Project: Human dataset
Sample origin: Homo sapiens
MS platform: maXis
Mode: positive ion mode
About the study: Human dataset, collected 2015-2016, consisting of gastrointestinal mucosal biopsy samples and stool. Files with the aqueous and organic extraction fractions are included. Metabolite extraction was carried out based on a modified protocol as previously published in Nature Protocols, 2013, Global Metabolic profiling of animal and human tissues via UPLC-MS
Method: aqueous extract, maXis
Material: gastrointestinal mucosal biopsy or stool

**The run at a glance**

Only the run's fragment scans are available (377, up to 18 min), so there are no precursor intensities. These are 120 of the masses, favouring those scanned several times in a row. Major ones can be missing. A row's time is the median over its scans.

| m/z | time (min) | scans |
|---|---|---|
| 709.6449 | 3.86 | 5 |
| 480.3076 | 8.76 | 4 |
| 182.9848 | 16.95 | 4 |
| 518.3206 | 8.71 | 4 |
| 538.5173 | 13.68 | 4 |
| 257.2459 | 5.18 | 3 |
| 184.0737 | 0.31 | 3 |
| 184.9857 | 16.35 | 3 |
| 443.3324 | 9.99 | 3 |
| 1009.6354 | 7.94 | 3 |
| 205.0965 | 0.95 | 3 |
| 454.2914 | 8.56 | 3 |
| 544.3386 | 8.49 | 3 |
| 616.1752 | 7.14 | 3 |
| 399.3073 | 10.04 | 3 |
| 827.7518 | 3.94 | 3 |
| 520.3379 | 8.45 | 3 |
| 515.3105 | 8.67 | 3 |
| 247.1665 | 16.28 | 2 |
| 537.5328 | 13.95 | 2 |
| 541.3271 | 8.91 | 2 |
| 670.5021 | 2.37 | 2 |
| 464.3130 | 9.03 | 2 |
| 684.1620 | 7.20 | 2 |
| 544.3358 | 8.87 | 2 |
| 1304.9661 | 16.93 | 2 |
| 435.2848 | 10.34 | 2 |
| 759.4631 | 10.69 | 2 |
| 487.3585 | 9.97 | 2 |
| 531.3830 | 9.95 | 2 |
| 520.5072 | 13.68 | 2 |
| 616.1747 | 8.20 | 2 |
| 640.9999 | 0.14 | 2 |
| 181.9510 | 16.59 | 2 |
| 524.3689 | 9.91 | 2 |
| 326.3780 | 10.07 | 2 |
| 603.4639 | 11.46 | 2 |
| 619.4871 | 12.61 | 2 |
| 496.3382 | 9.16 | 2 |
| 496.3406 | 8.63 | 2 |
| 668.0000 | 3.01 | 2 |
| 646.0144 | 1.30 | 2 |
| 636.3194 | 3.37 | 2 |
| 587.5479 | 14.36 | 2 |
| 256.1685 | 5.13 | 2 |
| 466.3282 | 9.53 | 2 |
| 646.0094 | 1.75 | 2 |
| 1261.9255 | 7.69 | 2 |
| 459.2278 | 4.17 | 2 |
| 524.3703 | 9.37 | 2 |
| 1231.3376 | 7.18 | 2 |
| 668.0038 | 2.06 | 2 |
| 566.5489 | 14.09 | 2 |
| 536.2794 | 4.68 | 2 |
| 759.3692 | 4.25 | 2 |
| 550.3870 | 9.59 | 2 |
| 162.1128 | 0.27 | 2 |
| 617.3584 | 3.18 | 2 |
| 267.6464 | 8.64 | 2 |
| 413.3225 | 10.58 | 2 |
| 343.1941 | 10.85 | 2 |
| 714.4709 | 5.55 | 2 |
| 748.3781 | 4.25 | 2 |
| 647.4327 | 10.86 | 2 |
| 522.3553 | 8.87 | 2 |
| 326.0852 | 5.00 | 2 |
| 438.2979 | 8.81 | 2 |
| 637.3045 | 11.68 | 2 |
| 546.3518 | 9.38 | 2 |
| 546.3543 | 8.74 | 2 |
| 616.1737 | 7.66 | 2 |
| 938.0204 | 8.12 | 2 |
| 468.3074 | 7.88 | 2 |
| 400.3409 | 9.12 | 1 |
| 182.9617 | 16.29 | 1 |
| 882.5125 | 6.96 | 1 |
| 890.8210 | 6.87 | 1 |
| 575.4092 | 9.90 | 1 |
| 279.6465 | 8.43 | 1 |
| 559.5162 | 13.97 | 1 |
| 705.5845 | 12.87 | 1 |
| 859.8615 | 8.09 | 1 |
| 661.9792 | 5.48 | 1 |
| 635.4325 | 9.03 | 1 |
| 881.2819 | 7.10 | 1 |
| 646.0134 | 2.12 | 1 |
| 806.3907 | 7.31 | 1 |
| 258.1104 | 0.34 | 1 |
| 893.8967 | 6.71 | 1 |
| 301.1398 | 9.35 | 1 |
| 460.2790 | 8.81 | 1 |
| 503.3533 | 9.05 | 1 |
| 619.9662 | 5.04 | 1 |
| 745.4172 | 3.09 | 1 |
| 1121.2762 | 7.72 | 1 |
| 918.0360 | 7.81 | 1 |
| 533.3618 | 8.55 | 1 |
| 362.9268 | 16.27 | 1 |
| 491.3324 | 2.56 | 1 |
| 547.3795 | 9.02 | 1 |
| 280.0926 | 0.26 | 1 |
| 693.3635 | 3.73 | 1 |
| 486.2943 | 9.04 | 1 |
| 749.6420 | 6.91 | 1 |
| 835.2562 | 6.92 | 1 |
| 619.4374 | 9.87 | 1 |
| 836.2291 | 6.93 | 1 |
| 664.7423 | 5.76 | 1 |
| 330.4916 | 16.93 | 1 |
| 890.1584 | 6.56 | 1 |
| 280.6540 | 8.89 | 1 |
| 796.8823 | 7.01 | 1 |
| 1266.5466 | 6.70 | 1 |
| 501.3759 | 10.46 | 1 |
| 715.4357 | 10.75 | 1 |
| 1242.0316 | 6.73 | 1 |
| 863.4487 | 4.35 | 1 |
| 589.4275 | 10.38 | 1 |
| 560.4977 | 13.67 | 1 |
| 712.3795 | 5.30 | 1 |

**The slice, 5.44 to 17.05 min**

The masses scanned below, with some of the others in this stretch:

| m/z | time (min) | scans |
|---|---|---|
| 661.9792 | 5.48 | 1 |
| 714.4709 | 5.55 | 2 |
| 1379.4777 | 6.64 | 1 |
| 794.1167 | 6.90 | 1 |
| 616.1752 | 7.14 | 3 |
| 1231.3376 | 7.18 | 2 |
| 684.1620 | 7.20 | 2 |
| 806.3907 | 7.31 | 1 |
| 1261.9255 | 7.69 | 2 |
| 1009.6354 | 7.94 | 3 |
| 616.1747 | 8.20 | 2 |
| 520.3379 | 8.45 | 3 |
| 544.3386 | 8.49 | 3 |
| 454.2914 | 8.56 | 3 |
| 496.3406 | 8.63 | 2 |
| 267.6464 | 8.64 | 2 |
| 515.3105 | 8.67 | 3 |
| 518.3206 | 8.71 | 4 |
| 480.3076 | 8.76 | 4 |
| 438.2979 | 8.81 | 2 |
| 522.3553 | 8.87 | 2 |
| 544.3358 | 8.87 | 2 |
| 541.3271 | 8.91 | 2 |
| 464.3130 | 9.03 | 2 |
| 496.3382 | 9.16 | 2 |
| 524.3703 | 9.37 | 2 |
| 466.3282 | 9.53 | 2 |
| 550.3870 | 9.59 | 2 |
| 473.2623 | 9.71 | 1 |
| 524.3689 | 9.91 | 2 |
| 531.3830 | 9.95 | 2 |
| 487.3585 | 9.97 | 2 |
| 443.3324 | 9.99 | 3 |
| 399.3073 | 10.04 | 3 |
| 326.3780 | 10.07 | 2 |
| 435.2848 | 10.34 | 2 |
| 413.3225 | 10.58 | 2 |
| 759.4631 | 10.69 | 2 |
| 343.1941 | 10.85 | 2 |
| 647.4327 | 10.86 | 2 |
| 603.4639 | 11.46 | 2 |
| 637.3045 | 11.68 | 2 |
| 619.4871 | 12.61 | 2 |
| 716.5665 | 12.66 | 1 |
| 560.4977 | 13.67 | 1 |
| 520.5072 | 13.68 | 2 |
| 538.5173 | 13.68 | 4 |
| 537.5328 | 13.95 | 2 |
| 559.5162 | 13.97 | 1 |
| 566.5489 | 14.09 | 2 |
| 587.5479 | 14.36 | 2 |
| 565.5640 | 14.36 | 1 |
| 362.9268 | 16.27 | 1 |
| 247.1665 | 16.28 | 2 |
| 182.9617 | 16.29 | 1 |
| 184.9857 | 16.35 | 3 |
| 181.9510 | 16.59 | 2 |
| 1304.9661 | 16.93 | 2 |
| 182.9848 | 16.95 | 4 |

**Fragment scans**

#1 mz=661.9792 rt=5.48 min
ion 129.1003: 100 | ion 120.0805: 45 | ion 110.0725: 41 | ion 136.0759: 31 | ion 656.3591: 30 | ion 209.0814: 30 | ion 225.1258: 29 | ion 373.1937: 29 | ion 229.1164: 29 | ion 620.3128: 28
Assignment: Fragments with one fitting formula: 120.0805 C8H10N+. Possible markers: 120.0805 (phenylalanine immonium). No confident formula. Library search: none.

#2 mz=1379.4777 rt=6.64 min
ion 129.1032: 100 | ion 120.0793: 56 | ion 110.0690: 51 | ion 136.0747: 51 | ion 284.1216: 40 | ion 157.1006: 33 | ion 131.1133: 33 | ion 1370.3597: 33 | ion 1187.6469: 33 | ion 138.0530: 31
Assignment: Fragments with one fitting formula: 157.1006 C12H13+, 129.1032 C6H13N2O+. No confident formula. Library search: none.

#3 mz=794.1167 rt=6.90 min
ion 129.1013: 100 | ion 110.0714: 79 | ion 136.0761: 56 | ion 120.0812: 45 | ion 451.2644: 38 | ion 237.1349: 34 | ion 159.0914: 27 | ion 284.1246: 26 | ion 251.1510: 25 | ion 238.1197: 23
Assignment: Fragments with one fitting formula: 136.0761 C8H10NO+, 120.0812 C8H10N+. Possible markers: 136.0761 (tyrosine immonium), 120.0812 (phenylalanine immonium). No confident formula. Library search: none.

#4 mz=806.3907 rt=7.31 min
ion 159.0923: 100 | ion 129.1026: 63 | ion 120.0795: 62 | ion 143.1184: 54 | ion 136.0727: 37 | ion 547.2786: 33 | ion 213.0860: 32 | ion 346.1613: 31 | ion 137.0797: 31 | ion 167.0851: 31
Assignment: Fragments with one fitting formula: 143.1184 C7H15N2O+, 129.1026 C6H13N2O+. No confident formula. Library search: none.

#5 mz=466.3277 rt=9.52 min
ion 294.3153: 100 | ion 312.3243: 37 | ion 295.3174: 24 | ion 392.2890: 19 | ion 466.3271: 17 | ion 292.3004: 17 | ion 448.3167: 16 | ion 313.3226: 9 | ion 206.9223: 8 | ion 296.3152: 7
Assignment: A weak lead: LPE O-18:1, C23H48NO6P, [M+H]+. Confidence 0.66.
Assigned peaks:
- 466.3271: C23H49NO6P+ precursor
- 448.3167: C23H47NO5P+
- 392.2890: C20H43NO4P+
- 312.3243: C20H42NO+
- 294.3153: C20H40N+
- 292.3004: C20H38N+

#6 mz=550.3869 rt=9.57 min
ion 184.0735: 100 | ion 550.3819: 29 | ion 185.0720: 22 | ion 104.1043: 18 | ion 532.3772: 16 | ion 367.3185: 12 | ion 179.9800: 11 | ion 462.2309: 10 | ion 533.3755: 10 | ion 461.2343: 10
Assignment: Likely formula C28H56NO7P ([M+H]+, ion C28H57NO7P+). Confidence 0.81. Likely class: Glycerophospholipids.
Assigned peaks:
- 550.3819: C28H57NO7P+ precursor
- 532.3772: C28H55NO6P+
- 367.3185: C23H43O3+
- 184.0735: C5H15NO4P+

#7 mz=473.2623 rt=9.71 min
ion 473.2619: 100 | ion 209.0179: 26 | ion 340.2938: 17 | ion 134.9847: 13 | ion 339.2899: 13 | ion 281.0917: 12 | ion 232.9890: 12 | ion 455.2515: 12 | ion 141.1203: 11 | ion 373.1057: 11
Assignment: The ion is C22H43NaO7P+. A better scan would help confirm this.

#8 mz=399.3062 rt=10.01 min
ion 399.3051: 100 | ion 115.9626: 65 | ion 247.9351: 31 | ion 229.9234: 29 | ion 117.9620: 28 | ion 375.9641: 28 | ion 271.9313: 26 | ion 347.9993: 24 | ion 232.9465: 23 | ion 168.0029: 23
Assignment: Tentative composition C21H44NaO5+. This ion alone may not settle the call. Some main peaks are unassigned, so the spectrum may be mixed.

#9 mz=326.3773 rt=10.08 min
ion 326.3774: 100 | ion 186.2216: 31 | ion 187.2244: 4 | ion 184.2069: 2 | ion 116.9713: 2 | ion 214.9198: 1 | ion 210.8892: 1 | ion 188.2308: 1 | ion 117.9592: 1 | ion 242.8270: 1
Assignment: [M]+ of C22H48N; a weak lead is Didecyl-dimethylammonium, CCCCCCCCCC[N+](C)(C)CCCCCCCCCC or something close to it. Confidence 0.58. Likely class: Organonitrogen compounds.
Assigned peaks:
- 326.3774: C22H48N+ precursor
- 186.2216: C12H28N+
- 184.2069: C12H26N+

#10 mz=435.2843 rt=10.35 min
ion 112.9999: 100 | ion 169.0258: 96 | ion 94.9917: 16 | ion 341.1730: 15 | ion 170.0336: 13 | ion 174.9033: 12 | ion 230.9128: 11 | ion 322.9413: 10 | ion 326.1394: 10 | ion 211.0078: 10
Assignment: Likely formula C22H43O6P ([M+H]+, ion C22H44O6P+). A better scan would help confirm this. Confidence 0.88.
Assigned peaks:
- 169.0258: C4H10O5P+
- 112.9999: CH6O4P+
Ranked candidates for C22H43O6P [M+H]+:
- 12% CCCCCCCCC=CCCCCCCC=COCC(O)COP(=O)(O)OC (in silico)
- 88% something else

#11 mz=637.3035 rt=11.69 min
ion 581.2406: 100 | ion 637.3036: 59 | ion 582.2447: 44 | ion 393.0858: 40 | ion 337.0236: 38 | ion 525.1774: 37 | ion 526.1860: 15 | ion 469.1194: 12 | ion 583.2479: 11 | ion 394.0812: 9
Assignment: Tentative composition C33H51O8P2+. Confidence 0.58.
Assigned peaks:
- 637.3036: C33H51O8P2+ precursor
- 581.2406: C29H43O8P2+
- 525.1774: C25H35O8P2+
- 469.1194: C21H27O8P2+
- 393.0858: C15H23O8P2+
Ranked candidates for C33H50O8P2 [M+H]+:
- 47% CC(C)(C)c1ccc(OP2(=O)OCC3(CO2)COP(=O)(Oc2ccc(C(C)(C)C)cc2C(C)(C)C)OC3)c(C(C)(C)C)c1
- 53% something else

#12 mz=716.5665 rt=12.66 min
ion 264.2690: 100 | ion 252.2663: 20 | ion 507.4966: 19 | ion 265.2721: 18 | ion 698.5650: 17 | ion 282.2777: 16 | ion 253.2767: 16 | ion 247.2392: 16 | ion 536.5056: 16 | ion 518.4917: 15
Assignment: Likely formula C40H77NO9 ([M+H]+, ion C40H78NO9+). Confidence 0.98.
Assigned peaks:
- 536.5056: C34H66NO3+
- 518.4917: C34H64NO2+
- 282.2777: C18H36NO+
- 264.2690: C18H34N+
- 252.2663: C17H34N+
- 247.2392: C18H31+

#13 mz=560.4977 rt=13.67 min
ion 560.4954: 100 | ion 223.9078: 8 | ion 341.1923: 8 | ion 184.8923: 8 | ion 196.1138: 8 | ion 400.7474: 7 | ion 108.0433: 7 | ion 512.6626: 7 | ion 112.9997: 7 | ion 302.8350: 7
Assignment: The ion is C34H67NNaO3+. This ion alone may not settle the call.

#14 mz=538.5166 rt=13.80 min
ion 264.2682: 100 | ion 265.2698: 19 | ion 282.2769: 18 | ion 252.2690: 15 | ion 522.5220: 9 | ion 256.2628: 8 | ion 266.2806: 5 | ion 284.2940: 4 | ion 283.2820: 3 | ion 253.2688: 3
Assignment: Cer 18:1;O2/16:0, C34H67NO3, [M+H]+; ceramide by its class-specific fragments.
Assigned peaks:
- 284.2940: C18H38NO+
- 282.2769: C18H36NO+
- 264.2682: C18H34N+
- 256.2628: C16H34NO+
- 252.2690: C17H34N+

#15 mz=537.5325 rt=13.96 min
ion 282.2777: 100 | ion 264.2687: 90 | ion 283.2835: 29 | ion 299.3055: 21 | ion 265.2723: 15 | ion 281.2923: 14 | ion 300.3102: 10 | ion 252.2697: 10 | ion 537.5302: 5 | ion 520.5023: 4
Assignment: Tentative composition C34H69N2O2+. Confidence 0.63.
Assigned peaks:
- 537.5302: C34H69N2O2+ precursor
- 299.3055: C18H39N2O+
- 282.2777: C18H36NO+
- 281.2923: C18H37N2+
- 264.2687: C18H34N+
- 252.2697: C17H34N+
Ranked candidates for C34H68N2O2 [M+H]+:
- 33% N-[2-(hexadecanoylamino)ethyl]hexadecanamide, CCCCCCCCCCCCCCCC(=O)NCCNC(=O)CCCCCCCCCCCCCCC
- 4% N-(2-aminoethyl)-N-hexadecanoylhexadecanamide, CCCCCCCCCCCCCCCC(=O)N(CCN)C(=O)CCCCCCCCCCCCCCC
- 63% something else

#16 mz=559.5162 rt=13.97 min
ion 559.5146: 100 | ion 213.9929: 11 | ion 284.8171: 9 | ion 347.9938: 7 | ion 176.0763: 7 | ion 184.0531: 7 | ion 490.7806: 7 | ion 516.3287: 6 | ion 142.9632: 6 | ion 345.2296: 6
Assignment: The ion is C34H68N2NaO2+. This ion alone may not settle the call.

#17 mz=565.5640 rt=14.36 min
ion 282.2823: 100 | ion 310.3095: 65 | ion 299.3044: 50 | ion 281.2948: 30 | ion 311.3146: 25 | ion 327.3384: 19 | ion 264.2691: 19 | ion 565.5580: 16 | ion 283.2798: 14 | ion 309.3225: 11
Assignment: The ion is C36H73N2O2+. A better scan would help confirm this. Confidence 0.98.
Assigned peaks:
- 327.3384: C20H43N2O+
- 310.3095: C20H40NO+
- 299.3044: C18H39N2O+
- 281.2948: C18H37N2+
- 264.2691: C18H34N+

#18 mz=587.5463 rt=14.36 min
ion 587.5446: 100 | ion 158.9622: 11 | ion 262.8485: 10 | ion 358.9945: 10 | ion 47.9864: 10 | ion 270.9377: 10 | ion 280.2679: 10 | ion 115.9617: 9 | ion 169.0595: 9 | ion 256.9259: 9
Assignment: Tentative composition C36H72N2NaO2+. This ion alone may not settle the call.

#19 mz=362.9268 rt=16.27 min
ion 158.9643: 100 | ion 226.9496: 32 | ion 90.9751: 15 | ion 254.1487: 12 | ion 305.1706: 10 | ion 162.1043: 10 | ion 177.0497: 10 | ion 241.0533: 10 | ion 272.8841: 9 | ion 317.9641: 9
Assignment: Tentative composition C11H6Cl3N4O2S+. Confidence 0.52.

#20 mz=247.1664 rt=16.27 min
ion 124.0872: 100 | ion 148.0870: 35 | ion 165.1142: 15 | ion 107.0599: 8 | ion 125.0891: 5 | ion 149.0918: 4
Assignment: Tentative composition C12H19N6+. Confidence 0.74.
Assigned peaks:
- 165.1142: C8H13N4+
- 148.0870: C8H10N3+
- 124.0872: C6H10N3+
- 107.0599: C6H7N2+

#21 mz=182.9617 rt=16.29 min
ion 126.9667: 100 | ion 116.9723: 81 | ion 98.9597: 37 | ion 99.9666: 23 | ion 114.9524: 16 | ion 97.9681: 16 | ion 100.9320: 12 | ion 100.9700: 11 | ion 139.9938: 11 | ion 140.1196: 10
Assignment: Likely inorganic or metal-containing ion. A better scan would help confirm this. Confidence 0.78.

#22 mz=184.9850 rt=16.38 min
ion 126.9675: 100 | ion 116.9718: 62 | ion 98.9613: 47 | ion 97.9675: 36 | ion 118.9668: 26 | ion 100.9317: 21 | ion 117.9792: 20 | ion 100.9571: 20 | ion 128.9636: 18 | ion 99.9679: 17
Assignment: Likely inorganic or metal-containing ion. A better scan would help confirm this. Confidence 0.78.

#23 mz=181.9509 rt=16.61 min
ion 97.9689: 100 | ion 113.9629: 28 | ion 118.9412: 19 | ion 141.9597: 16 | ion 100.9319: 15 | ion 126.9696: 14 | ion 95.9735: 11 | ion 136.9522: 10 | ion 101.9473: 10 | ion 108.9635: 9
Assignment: Likely inorganic or metal-containing ion. Confidence 0.80.

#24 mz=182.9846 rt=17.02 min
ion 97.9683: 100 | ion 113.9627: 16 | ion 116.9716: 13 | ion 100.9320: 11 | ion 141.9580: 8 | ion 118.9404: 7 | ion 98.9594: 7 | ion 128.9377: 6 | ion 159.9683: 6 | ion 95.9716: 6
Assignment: Likely inorganic or metal-containing ion. Confidence 0.80.

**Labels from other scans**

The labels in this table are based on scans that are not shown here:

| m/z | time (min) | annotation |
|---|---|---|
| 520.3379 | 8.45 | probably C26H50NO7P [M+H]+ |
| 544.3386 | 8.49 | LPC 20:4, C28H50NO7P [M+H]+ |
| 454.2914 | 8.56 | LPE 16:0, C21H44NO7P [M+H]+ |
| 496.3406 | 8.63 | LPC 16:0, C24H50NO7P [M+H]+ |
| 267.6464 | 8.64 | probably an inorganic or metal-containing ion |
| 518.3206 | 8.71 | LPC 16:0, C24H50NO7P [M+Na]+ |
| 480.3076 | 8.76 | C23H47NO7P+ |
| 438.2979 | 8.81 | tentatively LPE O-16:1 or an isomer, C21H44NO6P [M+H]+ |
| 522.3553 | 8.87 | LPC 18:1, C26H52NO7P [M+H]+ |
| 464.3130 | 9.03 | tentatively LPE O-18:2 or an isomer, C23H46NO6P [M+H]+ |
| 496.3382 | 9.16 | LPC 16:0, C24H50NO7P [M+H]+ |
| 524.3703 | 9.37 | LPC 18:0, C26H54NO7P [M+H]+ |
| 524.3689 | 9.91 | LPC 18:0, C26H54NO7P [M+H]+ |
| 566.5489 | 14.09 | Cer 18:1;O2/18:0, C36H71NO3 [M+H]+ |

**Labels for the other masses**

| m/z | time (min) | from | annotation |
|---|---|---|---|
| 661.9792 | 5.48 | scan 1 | not assigned |
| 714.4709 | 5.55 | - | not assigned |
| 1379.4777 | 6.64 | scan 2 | not assigned |
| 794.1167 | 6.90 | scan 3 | not assigned |
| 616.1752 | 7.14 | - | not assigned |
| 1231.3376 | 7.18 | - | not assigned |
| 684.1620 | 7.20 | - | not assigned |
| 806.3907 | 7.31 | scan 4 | not assigned |
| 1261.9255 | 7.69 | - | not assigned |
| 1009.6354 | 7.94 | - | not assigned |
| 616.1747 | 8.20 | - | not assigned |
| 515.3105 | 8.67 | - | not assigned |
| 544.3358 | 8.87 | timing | probably [M+Na]+ of the molecule that gives 522.3553 (LPC 18:1) |
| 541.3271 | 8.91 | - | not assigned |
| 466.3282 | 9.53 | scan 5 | tentatively LPE O-18:1, C23H48NO6P [M+H]+ |
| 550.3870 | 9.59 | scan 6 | probably C28H56NO7P [M+H]+ |
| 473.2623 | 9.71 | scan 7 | probably C22H43NaO7P+ |
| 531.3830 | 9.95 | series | probably an ethoxylated polymer, in a series with steps of C2H4O |
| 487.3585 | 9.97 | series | probably an ethoxylated polymer, in a series with steps of C2H4O |
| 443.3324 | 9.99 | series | probably an ethoxylated polymer, in a series with steps of C2H4O |
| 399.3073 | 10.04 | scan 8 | tentatively C21H44NaO5+ (the spectrum may be mixed), in a PEG-type series, so probably a contaminant |
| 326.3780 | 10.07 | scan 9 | tentatively Didecyl-dimethylammonium or an isomer, C22H48N [M]+, usually a lab contaminant |
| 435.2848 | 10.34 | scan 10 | probably C22H43O6P [M+H]+ |
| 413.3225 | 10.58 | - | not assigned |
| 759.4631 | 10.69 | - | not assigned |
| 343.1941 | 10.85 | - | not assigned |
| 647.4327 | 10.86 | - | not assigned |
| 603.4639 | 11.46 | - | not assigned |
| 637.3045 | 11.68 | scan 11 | tentatively C33H51O8P2+ |
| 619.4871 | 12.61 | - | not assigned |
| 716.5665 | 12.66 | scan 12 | probably C40H77NO9 [M+H]+ |
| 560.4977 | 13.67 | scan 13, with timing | probably [M+Na]+ of the molecule that gives 538.5173 (Cer 18:1;O2/16:0) |
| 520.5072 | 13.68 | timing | probably [M+H-H2O]+ of the molecule that gives 538.5173 (Cer 18:1;O2/16:0) |
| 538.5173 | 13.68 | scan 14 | Cer 18:1;O2/16:0, C34H67NO3 [M+H]+ |
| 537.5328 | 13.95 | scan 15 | tentatively C34H69N2O2+ |
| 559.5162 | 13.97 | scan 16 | probably C34H68N2NaO2+ |
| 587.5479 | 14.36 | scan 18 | tentatively C36H72N2NaO2+ |
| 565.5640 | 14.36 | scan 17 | probably C36H73N2O2+ |
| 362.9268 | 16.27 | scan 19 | tentatively C11H6Cl3N4O2S+ |
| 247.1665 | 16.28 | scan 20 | tentatively C12H19N6+ |
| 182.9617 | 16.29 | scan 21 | probably an inorganic or metal-containing ion |
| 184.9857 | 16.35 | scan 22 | probably an inorganic or metal-containing ion |
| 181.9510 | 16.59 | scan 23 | probably an inorganic or metal-containing ion |
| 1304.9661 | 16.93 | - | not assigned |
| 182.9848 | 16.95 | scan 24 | probably an inorganic or metal-containing ion |

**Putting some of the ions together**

- At 8.87 min, 2 masses probably come from one molecule, LPC 18:1 (C26H52NO7P): 522.3553 [M+H]+ and 544.3358 [M+Na]+.
- At 13.68 min, 3 masses probably come from one molecule, Cer 18:1;O2/16:0 (C34H67NO3): 538.5173 [M+H]+, 560.4977 [M+Na]+ and 520.5072 [M+H-H2O]+.